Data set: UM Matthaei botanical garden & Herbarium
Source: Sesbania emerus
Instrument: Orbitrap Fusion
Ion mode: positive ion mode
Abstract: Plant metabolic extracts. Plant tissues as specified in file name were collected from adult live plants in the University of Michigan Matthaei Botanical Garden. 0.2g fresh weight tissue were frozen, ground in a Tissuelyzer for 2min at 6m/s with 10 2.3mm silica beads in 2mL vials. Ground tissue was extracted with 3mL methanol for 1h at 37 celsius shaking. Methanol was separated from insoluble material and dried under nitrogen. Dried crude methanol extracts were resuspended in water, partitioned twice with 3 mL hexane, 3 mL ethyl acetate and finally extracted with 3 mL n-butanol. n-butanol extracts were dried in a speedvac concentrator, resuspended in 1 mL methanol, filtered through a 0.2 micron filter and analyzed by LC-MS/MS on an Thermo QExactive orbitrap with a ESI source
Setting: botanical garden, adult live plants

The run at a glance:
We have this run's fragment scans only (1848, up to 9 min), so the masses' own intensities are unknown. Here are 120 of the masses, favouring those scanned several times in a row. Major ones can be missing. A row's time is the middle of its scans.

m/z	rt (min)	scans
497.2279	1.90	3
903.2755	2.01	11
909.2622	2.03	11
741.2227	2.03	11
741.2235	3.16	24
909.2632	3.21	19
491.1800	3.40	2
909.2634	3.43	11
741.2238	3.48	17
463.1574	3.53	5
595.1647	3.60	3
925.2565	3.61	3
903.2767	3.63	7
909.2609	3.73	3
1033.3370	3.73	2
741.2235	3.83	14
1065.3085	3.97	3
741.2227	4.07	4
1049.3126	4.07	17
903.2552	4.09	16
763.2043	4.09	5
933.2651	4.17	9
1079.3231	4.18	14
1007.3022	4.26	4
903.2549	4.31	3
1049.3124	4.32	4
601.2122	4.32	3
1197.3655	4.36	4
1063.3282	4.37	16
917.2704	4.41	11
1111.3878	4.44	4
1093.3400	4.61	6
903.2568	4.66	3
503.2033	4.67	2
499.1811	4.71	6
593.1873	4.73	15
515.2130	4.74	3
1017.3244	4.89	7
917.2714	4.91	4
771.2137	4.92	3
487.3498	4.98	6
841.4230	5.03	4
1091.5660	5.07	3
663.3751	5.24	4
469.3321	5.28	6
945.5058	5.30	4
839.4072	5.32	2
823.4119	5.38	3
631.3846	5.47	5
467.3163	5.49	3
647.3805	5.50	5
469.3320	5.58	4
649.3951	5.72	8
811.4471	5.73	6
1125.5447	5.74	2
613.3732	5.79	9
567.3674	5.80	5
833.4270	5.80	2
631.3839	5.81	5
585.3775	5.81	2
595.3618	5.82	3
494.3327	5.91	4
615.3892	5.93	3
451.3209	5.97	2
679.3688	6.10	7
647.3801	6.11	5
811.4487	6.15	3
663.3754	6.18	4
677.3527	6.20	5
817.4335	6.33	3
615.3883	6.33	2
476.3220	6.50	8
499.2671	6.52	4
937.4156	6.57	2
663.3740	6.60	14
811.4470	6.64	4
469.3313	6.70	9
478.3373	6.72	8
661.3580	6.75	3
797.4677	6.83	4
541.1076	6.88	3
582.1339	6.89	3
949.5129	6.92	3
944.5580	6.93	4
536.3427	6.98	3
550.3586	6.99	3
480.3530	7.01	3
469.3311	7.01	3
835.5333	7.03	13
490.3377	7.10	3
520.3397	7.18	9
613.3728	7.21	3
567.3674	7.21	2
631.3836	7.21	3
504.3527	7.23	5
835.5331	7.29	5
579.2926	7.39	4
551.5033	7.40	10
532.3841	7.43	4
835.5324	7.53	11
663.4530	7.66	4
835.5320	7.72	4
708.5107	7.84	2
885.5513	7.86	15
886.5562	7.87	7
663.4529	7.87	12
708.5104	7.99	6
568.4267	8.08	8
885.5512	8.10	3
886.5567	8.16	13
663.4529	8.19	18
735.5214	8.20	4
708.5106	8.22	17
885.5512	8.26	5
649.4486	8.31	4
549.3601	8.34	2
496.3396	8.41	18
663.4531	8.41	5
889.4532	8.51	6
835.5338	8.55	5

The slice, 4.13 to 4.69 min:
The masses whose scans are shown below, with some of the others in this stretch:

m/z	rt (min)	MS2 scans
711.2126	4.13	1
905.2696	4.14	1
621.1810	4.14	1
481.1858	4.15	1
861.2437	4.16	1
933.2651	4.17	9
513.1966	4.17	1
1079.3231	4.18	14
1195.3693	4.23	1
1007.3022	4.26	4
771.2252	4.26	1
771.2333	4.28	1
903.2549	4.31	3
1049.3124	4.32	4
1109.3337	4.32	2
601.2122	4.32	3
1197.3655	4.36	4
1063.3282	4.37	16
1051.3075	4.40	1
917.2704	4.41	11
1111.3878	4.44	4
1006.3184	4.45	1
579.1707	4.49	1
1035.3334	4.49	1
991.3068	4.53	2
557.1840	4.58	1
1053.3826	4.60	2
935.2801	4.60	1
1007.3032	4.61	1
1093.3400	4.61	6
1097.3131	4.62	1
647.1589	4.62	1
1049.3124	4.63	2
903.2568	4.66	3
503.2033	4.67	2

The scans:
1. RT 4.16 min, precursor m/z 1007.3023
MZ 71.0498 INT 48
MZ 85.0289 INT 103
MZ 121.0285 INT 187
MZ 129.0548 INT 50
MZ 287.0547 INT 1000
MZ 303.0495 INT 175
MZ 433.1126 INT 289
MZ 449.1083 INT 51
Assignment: Composition C46H55O25+; not identified further. Class: Flavonoids.
Peak formulas, by exact mass:
  449.1083 = C21H21O11+
  433.1126 = C21H21O10+
  303.0495 = C15H11O7+
  287.0547 = C15H11O6+
  129.0548 = C6H9O3+
  121.0285 = C7H5O2+
  85.0289 = C4H5O2+
  71.0498 = C4H7O+

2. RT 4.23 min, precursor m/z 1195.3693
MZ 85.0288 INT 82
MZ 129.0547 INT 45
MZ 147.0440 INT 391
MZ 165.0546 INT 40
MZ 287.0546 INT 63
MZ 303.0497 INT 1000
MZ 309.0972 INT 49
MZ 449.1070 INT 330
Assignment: [M+H]+ of C54H66O30; a weak lead is CC1OC(Oc2cc(O)c3c(=O)c(OC4OC(COC5OC(C)C(OC(=O)C=Cc6ccc(O)cc6)C(OC6OC(CO)C(O)C(O)C6O)C5O)C(O)C(O)C4OC4OC(C)C(O)C(O)C4O)c(-c4ccc(O)cc4)oc3c2)C(O)C(O)C1O or something close to it. Class: Flavonoids.
Peak formulas, by exact mass:
  449.1070 = C21H21O11+
  309.0972 = C15H17O7+
  303.0497 = C15H11O7+
  287.0546 = C15H11O6+
  165.0546 = C9H9O3+
  147.0440 = C9H7O2+
  129.0547 = C6H9O3+
  85.0288 = C4H5O2+
Structure candidates for C54H66O30 [M+H]+, most likely first:
  0.16 CC1OC(Oc2cc(O)c3c(=O)c(OC4OC(COC5OC(C)C(OC(=O)C=Cc6ccc(O)cc6)C(OC6OC(CO)C(O)C(O)C6O)C5O)C(O)C(O)C4OC4OC(C)C(O)C(O)C4O)c(-c4ccc(O)cc4)oc3c2)C(O)C(O)C1O
  0.04 CC1OC(OCC2OC(Oc3c(-c4ccc(O)cc4)oc4cc(O)cc(OC5OC(CO)C(O)C(O)C5O)c4c3=O)C(OC3OC(C)C(O)C(OC4OC(C)C(O)C(O)C4OC(=O)C=Cc4ccc(O)cc4)C3O)C(O)C2O)C(O)C(O)C1O (in silico)
  0.80 something else

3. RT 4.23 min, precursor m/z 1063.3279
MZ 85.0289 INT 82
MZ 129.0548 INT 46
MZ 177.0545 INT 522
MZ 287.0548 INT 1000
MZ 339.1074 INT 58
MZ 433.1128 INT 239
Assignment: Composition C49H59O26+; not identified further. Class: Flavonoids.
Peak formulas, by exact mass:
  433.1128 = C21H21O10+
  339.1074 = C16H19O8+
  287.0548 = C15H11O6+
  177.0545 = C10H9O3+
  129.0548 = C6H9O3+
  85.0289 = C4H5O2+

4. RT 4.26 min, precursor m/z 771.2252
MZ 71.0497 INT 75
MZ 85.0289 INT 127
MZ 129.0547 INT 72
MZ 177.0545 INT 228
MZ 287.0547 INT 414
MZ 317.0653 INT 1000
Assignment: By mass alone: 129.0547 C6H9O3+, 85.0289 C4H5O2+, 71.0497 C4H7O+.

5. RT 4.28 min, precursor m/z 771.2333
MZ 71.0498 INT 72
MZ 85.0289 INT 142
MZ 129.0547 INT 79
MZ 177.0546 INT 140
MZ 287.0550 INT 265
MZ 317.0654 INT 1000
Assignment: [M+H]+ of C34H42O20; a weak lead is COc1cc(-c2oc3cc(OC4OC(COC5OC(C)C(O)C(O)C5O)C(O)C(O)C4O)cc(O)c3c(=O)c2OC2OC(C)C(O)C(O)C2O)ccc1O or something close to it. Class: Flavonoids.
Peak formulas, by exact mass:
  317.0654 = C16H13O7+
  287.0550 = C15H11O6+
  177.0546 = C10H9O3+
  129.0547 = C6H9O3+
  85.0289 = C4H5O2+
  71.0498 = C4H7O+

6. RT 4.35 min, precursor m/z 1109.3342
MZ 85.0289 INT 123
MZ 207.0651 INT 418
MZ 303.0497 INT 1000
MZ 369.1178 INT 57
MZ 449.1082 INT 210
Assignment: Tentative composition C50H61O28+. This scan alone may not settle the call.
Peak formulas, by exact mass:
  449.1082 = C21H21O11+
  369.1178 = C17H21O9+
  303.0497 = C15H11O7+
  207.0651 = C11H11O4+
  85.0289 = C4H5O2+

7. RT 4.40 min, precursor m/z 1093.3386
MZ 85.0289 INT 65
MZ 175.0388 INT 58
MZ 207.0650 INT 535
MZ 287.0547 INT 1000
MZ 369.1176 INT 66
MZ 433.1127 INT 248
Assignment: Tentative composition C50H61O27+. This scan alone may not settle the call.
Peak formulas, by exact mass:
  433.1127 = C21H21O10+
  369.1176 = C17H21O9+
  287.0547 = C15H11O6+
  207.0650 = C11H11O4+
  175.0388 = C10H7O3+
  85.0289 = C4H5O2+

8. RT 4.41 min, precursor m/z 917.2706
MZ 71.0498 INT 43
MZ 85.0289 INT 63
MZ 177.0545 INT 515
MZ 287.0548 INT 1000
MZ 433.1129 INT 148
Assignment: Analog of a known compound (CC1OC(OCC2OC(Oc3c(-c4ccc(O)cc4)oc4cc(OC5OC(C)C(O)C(O)C5O)cc(O)c4c3=O)C(O)C(O)C2OC(=O)C=Cc2ccc(O)cc2)C(O)C(O)C1O); mass difference +30.0106, +CH2O. Ion C43H49O22+, neutral C43H48O22. The formula is firmer than the structure.
Peak formulas, by exact mass:
  433.1129 = C21H21O10+
  287.0548 = C15H11O6+
  177.0545 = C10H9O3+
  85.0289 = C4H5O2+
  71.0498 = C4H7O+

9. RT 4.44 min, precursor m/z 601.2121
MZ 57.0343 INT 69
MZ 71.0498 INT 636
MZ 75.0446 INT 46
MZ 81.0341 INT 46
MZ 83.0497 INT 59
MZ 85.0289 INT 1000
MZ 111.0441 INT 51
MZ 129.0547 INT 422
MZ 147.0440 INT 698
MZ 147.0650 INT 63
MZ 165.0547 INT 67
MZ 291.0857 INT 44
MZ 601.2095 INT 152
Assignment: Composition C27H37O15+; not identified further.
Peak formulas, by exact mass:
  601.2095 = precursor
  291.0857 = C15H15O6+
  165.0547 = C9H9O3+
  147.0650 = C6H11O4+
  147.0440 = C9H7O2+
  129.0547 = C6H9O3+
  111.0441 = C6H7O2+
  85.0289 = C4H5O2+
  83.0497 = C5H7O+
  81.0341 = C5H5O+
  75.0446 = C3H7O2+
  71.0498 = C4H7O+
  57.0343 = C3H5O+

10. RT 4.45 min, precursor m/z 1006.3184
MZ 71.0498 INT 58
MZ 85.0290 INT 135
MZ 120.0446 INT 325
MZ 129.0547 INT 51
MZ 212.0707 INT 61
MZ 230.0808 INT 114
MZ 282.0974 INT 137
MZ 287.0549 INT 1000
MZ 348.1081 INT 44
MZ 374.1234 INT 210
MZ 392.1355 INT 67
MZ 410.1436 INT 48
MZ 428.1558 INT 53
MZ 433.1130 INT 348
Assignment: Tentative composition C46H56NO24+.
Peak formulas, by exact mass:
  433.1130 = C21H21O10+
  428.1558 = C19H26NO10+
  410.1436 = C19H24NO9+
  392.1355 = C19H22NO8+
  374.1234 = C19H20NO7+
  348.1081 = C17H18NO7+
  287.0549 = C15H11O6+
  282.0974 = C13H16NO6+
  230.0808 = C13H12NO3+
  212.0707 = C13H10NO2+
  129.0547 = C6H9O3+
  85.0290 = C4H5O2+
  71.0498 = C4H7O+

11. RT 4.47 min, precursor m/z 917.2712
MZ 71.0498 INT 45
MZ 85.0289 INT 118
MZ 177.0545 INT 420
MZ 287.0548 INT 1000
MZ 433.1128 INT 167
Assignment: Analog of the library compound (CC1OC(OCC2OC(Oc3c(-c4ccc(O)cc4)oc4cc(OC5OC(C)C(O)C(O)C5O)cc(O)c4c3=O)C(O)C(O)C2OC(=O)C=Cc2ccc(O)cc2)C(O)C(O)C1O); mass difference +30.0106, +CH2O. Ion C43H49O22+, neutral C43H48O22. The scaffold is a hypothesis.
Peak formulas, by exact mass:
  433.1128 = C21H21O10+
  287.0548 = C15H11O6+
  177.0545 = C10H9O3+
  85.0289 = C4H5O2+
  71.0498 = C4H7O+

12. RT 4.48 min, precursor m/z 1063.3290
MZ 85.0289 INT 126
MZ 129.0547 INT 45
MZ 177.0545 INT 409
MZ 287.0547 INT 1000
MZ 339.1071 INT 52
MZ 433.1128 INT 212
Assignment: Composition C49H59O26+; not identified further. Class: Flavonoids.
Peak formulas, by exact mass:
  433.1128 = C21H21O10+
  339.1071 = C16H19O8+
  287.0547 = C15H11O6+
  177.0545 = C10H9O3+
  129.0547 = C6H9O3+
  85.0289 = C4H5O2+

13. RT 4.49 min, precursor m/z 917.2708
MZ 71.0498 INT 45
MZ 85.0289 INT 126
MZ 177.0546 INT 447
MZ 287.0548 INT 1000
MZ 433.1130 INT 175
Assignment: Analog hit: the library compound | CC1OC(OCC2OC(Oc3c(-c4ccc(O)cc4)oc4cc(OC5OC(C)C(O)C(O)C5O)cc(O)c4c3=O)C(O)C(O)C2OC(=O)C=Cc2ccc(O)cc2)C(O)C(O)C1O | [M+H]+ | delta +30.0106 | +CH2O. Likely C43H48O22, observed as [M+H]+. Treat the relationship as a lead only.
Peak formulas, by exact mass:
  433.1130 = C21H21O10+
  287.0548 = C15H11O6+
  177.0546 = C10H9O3+
  85.0289 = C4H5O2+
  71.0498 = C4H7O+

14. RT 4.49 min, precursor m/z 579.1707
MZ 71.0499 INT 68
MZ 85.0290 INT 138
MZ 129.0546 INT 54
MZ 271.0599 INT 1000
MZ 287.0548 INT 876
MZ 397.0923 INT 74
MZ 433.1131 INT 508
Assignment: Kaempferitrin, CC1OC(Oc2cc(O)c3c(=O)c(OC4OC(C)C(O)C(O)C4O)c(-c4ccc(O)cc4)oc3c2)C(O)C(O)C1O or a close isomer (C27H30O14, [M+H]+). Class: Flavonoids.
Peak formulas, by exact mass:
  433.1131 = C21H21O10+
  397.0923 = C21H17O8+
  287.0548 = C15H11O6+
  271.0599 = C15H11O5+
  129.0546 = C6H9O3+
  85.0290 = C4H5O2+
  71.0499 = C4H7O+
Structure candidates for C27H30O14 [M+H]+, most likely first:
  0.06 Kaempferitrin, CC1OC(Oc2cc(O)c3c(=O)c(OC4OC(C)C(O)C(O)C4O)c(-c4ccc(O)cc4)oc3c2)C(O)C(O)C1O
  0.04 Isorhoifolin, CC1OC(OCC2OC(Oc3cc(O)c4c(=O)cc(-c5ccc(O)cc5)oc4c3)C(O)C(O)C2O)C(O)C(O)C1O
  0.04 Rhoifolin, CC1OC(OC2C(Oc3cc(O)c4c(=O)cc(-c5ccc(O)cc5)oc4c3)OC(CO)C(O)C2O)C(O)C(O)C1O
  0.86 something else

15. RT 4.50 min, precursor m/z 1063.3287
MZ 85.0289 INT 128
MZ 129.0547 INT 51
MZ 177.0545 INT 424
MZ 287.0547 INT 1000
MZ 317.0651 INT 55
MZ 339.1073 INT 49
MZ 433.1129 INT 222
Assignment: Composition C49H59O26+; not identified further. Class: Flavonoids.
Peak formulas, by exact mass:
  433.1129 = C21H21O10+
  339.1073 = C16H19O8+
  317.0651 = C16H13O7+
  287.0547 = C15H11O6+
  177.0545 = C10H9O3+
  129.0547 = C6H9O3+
  85.0289 = C4H5O2+

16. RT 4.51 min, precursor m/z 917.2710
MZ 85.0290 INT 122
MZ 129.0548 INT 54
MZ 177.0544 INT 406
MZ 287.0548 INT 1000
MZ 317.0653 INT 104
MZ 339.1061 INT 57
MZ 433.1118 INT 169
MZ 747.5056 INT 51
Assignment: Level 3: related to the [M+H]+ ion of a known compound, CC1OC(OCC2OC(Oc3c(-c4ccc(O)cc4)oc4cc(OC5OC(C)C(O)C(O)C5O)cc(O)c4c3=O)C(O)C(O)C2OC(=O)C=Cc2ccc(O)cc2)C(O)C(O)C1O, with +CH2O (+30.0106 Da). That gives C43H48O22 ([M+H]+). The formula is firmer than the structure.
Peak formulas, by exact mass:
  433.1118 = C21H21O10+
  339.1061 = C16H19O8+
  317.0653 = C16H13O7+
  287.0548 = C15H11O6+
  177.0544 = C10H9O3+
  129.0548 = C6H9O3+
  85.0290 = C4H5O2+

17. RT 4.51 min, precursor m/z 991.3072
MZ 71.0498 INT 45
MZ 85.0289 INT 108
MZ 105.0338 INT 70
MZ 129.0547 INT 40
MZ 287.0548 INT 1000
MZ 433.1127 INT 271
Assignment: Composition C46H55O24+; not identified further. Class: Flavonoids.
Peak formulas, by exact mass:
  433.1127 = C21H21O10+
  287.0548 = C15H11O6+
  129.0547 = C6H9O3+
  105.0338 = C7H5O+
  85.0289 = C4H5O2+
  71.0498 = C4H7O+

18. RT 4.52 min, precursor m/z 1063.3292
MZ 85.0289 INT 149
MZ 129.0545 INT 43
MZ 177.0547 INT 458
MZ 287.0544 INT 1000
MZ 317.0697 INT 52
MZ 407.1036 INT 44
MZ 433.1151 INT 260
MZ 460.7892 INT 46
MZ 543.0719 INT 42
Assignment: Composition C49H59O26+; not identified further. Class: Flavonoids.
Peak formulas, by exact mass:
  407.1036 = C12H23O15+
  287.0544 = C15H11O6+
  177.0547 = C10H9O3+
  129.0545 = C6H9O3+
  85.0289 = C4H5O2+

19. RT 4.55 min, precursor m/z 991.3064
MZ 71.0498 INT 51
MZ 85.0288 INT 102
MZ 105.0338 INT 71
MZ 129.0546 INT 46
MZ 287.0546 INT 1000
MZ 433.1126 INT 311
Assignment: Composition C46H55O24+; not identified further. Class: Flavonoids.
Peak formulas, by exact mass:
  433.1126 = C21H21O10+
  287.0546 = C15H11O6+
  129.0546 = C6H9O3+
  105.0338 = C7H5O+
  85.0288 = C4H5O2+
  71.0498 = C4H7O+

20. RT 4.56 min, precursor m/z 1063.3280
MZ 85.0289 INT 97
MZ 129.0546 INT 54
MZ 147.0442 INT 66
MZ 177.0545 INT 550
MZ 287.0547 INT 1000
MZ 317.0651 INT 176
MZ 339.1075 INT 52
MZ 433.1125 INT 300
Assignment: Composition C49H59O26+; not identified further. Class: Flavonoids.
Peak formulas, by exact mass:
  433.1125 = C21H21O10+
  339.1075 = C16H19O8+
  317.0651 = C16H13O7+
  287.0547 = C15H11O6+
  177.0545 = C10H9O3+
  147.0442 = C9H7O2+
  129.0546 = C6H9O3+
  85.0289 = C4H5O2+

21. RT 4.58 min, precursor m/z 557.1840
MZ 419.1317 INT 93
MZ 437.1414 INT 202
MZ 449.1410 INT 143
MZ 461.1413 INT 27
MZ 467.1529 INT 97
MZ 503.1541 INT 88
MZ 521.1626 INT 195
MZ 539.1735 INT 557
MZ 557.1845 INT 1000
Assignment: Tentative composition C23H34NaO14+. Class: Organooxygen compounds.
Peak formulas, by exact mass:
  557.1845 = precursor
  539.1735 = C23H32NaO13+ loss of H2O
  449.1410 = C20H26NaO10+
  437.1414 = C19H26NaO10+
  419.1317 = C19H24NaO9+

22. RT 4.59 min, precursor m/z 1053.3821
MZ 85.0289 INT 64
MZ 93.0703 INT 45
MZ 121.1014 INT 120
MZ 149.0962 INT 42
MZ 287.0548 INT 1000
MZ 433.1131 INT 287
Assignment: By mass alone: 121.1014 C9H13+, 85.0289 C4H5O2+.

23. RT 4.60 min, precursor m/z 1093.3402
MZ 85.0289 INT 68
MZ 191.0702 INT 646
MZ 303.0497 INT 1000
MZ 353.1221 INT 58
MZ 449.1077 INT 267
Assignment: Tentative composition C50H61O27+. This scan alone may not settle the call.
Peak formulas, by exact mass:
  449.1077 = C21H21O11+
  353.1221 = C17H21O8+
  303.0497 = C15H11O7+
  191.0702 = C11H11O3+
  85.0289 = C4H5O2+

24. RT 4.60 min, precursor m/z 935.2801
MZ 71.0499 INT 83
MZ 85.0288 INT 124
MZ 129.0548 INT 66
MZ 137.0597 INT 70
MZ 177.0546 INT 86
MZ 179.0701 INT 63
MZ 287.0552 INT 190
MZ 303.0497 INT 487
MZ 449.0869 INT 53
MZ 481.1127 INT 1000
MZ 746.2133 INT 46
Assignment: By mass alone: 129.0548 C6H9O3+, 85.0288 C4H5O2+.

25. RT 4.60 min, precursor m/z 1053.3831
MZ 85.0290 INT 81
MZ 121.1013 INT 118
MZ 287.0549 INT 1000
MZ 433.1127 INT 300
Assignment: By mass alone: 121.1013 C9H13+, 85.0290 C4H5O2+.

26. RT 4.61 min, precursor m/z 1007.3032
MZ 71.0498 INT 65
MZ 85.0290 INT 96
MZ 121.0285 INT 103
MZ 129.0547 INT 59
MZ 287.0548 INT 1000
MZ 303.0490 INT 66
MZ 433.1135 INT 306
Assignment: Composition C46H55O25+; not identified further. Class: Flavonoids.
Peak formulas, by exact mass:
  433.1135 = C21H21O10+
  303.0490 = C15H11O7+
  287.0548 = C15H11O6+
  129.0547 = C6H9O3+
  121.0285 = C7H5O2+
  85.0290 = C4H5O2+
  71.0498 = C4H7O+

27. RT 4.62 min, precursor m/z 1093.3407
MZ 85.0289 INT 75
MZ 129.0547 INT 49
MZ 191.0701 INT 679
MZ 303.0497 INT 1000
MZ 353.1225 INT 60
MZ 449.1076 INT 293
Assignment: Tentative composition C50H61O27+. This scan alone may not settle the call.
Peak formulas, by exact mass:
  449.1076 = C21H21O11+
  353.1225 = C17H21O8+
  303.0497 = C15H11O7+
  191.0701 = C11H11O3+
  129.0547 = C6H9O3+
  85.0289 = C4H5O2+
Structure candidates for C50H60O27 [M+H]+, most likely first:
  0.06 COc1cc(C=CC(=O)OC2C(C)OC(OCC3OC(Oc4c(-c5ccc(O)cc5)oc5cc(OC6OC(C)C(O)C(O)C6O)c(OC)c(O)c5c4=O)C(OC4OC(C)C(O)C(O)C4O)C(O)C3O)C(O)C2O)ccc1O
  0.05 COc1cc(C=CC(=O)OC2C(COC3OC(C)C(O)C(O)C3O)OC(Oc3c(-c4ccc(O)c(OC)c4)oc4cc(OC5OC(C)C(O)C(O)C5O)cc(O)c4c3=O)C(OC3OC(C)C(O)C(O)C3O)C2O)ccc1O
  0.04 COc1cc(C=CC(=O)OC2C(COC3OC(C)C(O)C(O)C3O)OC(Oc3c(-c4ccc(O)c(OC)c4)oc4c(OC5OC(C)C(O)C(O)C5O)ccc(O)c4c3=O)C(OC3OC(C)C(O)C(O)C3O)C2O)ccc1O
  0.85 something else

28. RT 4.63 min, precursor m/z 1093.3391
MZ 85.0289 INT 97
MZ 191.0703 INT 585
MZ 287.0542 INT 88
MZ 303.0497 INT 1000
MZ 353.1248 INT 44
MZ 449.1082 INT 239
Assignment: Likely formula C50H60O27 ([M+H]+, ion C50H61O27+). This scan alone may not settle the call.
Peak formulas, by exact mass:
  449.1082 = C21H21O11+
  303.0497 = C15H11O7+
  287.0542 = C15H11O6+
  191.0703 = C11H11O3+
  85.0289 = C4H5O2+
Structure candidates for C50H60O27 [M+H]+, most likely first:
  0.06 COc1cc(C=CC(=O)OC2C(C)OC(OCC3OC(Oc4c(-c5ccc(O)cc5)oc5cc(OC6OC(C)C(O)C(O)C6O)c(OC)c(O)c5c4=O)C(OC4OC(C)C(O)C(O)C4O)C(O)C3O)C(O)C2O)ccc1O
  0.05 COc1cc(C=CC(=O)OC2C(COC3OC(C)C(O)C(O)C3O)OC(Oc3c(-c4ccc(O)c(OC)c4)oc4cc(OC5OC(C)C(O)C(O)C5O)cc(O)c4c3=O)C(OC3OC(C)C(O)C(O)C3O)C2O)ccc1O
  0.04 COc1cc(C=CC(=O)OC2C(COC3OC(C)C(O)C(O)C3O)OC(Oc3c(-c4ccc(O)c(OC)c4)oc4c(OC5OC(C)C(O)C(O)C5O)ccc(O)c4c3=O)C(OC3OC(C)C(O)C(O)C3O)C2O)ccc1O
  0.85 something else

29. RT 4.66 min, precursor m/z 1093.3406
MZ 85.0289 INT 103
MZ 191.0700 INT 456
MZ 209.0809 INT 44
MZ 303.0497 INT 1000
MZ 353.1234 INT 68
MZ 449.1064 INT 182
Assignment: Tentative composition C50H61O27+. This scan alone may not settle the call.
Peak formulas, by exact mass:
  449.1064 = C21H21O11+
  353.1234 = C17H21O8+
  303.0497 = C15H11O7+
  209.0809 = C11H13O4+
  191.0700 = C11H11O3+
  85.0289 = C4H5O2+

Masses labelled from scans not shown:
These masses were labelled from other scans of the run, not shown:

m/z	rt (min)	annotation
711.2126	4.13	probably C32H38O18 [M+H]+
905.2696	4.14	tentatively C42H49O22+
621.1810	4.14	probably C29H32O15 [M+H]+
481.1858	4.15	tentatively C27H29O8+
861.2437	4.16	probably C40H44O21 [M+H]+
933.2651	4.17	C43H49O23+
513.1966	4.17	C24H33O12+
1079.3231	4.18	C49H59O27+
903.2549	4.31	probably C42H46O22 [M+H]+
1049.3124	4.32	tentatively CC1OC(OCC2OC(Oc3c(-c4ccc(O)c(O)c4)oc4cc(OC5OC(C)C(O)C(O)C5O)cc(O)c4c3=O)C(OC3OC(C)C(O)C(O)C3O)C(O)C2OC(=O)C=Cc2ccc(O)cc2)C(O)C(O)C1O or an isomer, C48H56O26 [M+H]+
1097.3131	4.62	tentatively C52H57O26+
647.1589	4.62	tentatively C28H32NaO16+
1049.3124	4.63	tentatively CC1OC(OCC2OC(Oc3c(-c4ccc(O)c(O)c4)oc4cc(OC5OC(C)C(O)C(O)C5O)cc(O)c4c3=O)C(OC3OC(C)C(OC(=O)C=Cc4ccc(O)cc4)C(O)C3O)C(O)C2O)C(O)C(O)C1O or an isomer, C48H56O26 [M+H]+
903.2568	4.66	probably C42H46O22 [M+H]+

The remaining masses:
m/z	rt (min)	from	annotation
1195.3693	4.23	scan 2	tentatively CC1OC(Oc2cc(O)c3c(=O)c(OC4OC(COC5OC(C)C(OC(=O)C=Cc6ccc(O)cc6)C(OC6OC(CO)C(O)C(O)C6O)C5O)C(O)C(O)C4OC4OC(C)C(O)C(O)C4O)c(-c4ccc(O)cc4)oc3c2)C(O)C(O)C1O or an isomer, C54H66O30 [M+H]+
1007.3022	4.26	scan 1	C46H55O25+
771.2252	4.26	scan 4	not assigned
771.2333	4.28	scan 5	tentatively COc1cc(-c2oc3cc(OC4OC(COC5OC(C)C(O)C(O)C5O)C(O)C(O)C4O)cc(O)c3c(=O)c2OC2OC(C)C(O)C(O)C2O)ccc1O or an isomer, C34H42O20 [M+H]+
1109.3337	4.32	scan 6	tentatively C50H61O28+
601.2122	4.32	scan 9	C27H37O15+
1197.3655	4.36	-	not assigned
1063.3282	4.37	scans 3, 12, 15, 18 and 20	C49H59O26+
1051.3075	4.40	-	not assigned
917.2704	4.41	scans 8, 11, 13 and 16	probably C43H48O22 [M+H]+
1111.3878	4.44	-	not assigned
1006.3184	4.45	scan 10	tentatively C46H56NO24+
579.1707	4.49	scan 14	Kaempferitrin or an isomer, C27H30O14 [M+H]+
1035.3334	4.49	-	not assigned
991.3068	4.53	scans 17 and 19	C46H55O24+
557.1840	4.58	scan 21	tentatively C23H34NaO14+
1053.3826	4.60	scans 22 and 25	not assigned
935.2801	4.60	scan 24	not assigned
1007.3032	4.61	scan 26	C46H55O25+
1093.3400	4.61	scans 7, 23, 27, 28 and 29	probably C50H60O27 [M+H]+
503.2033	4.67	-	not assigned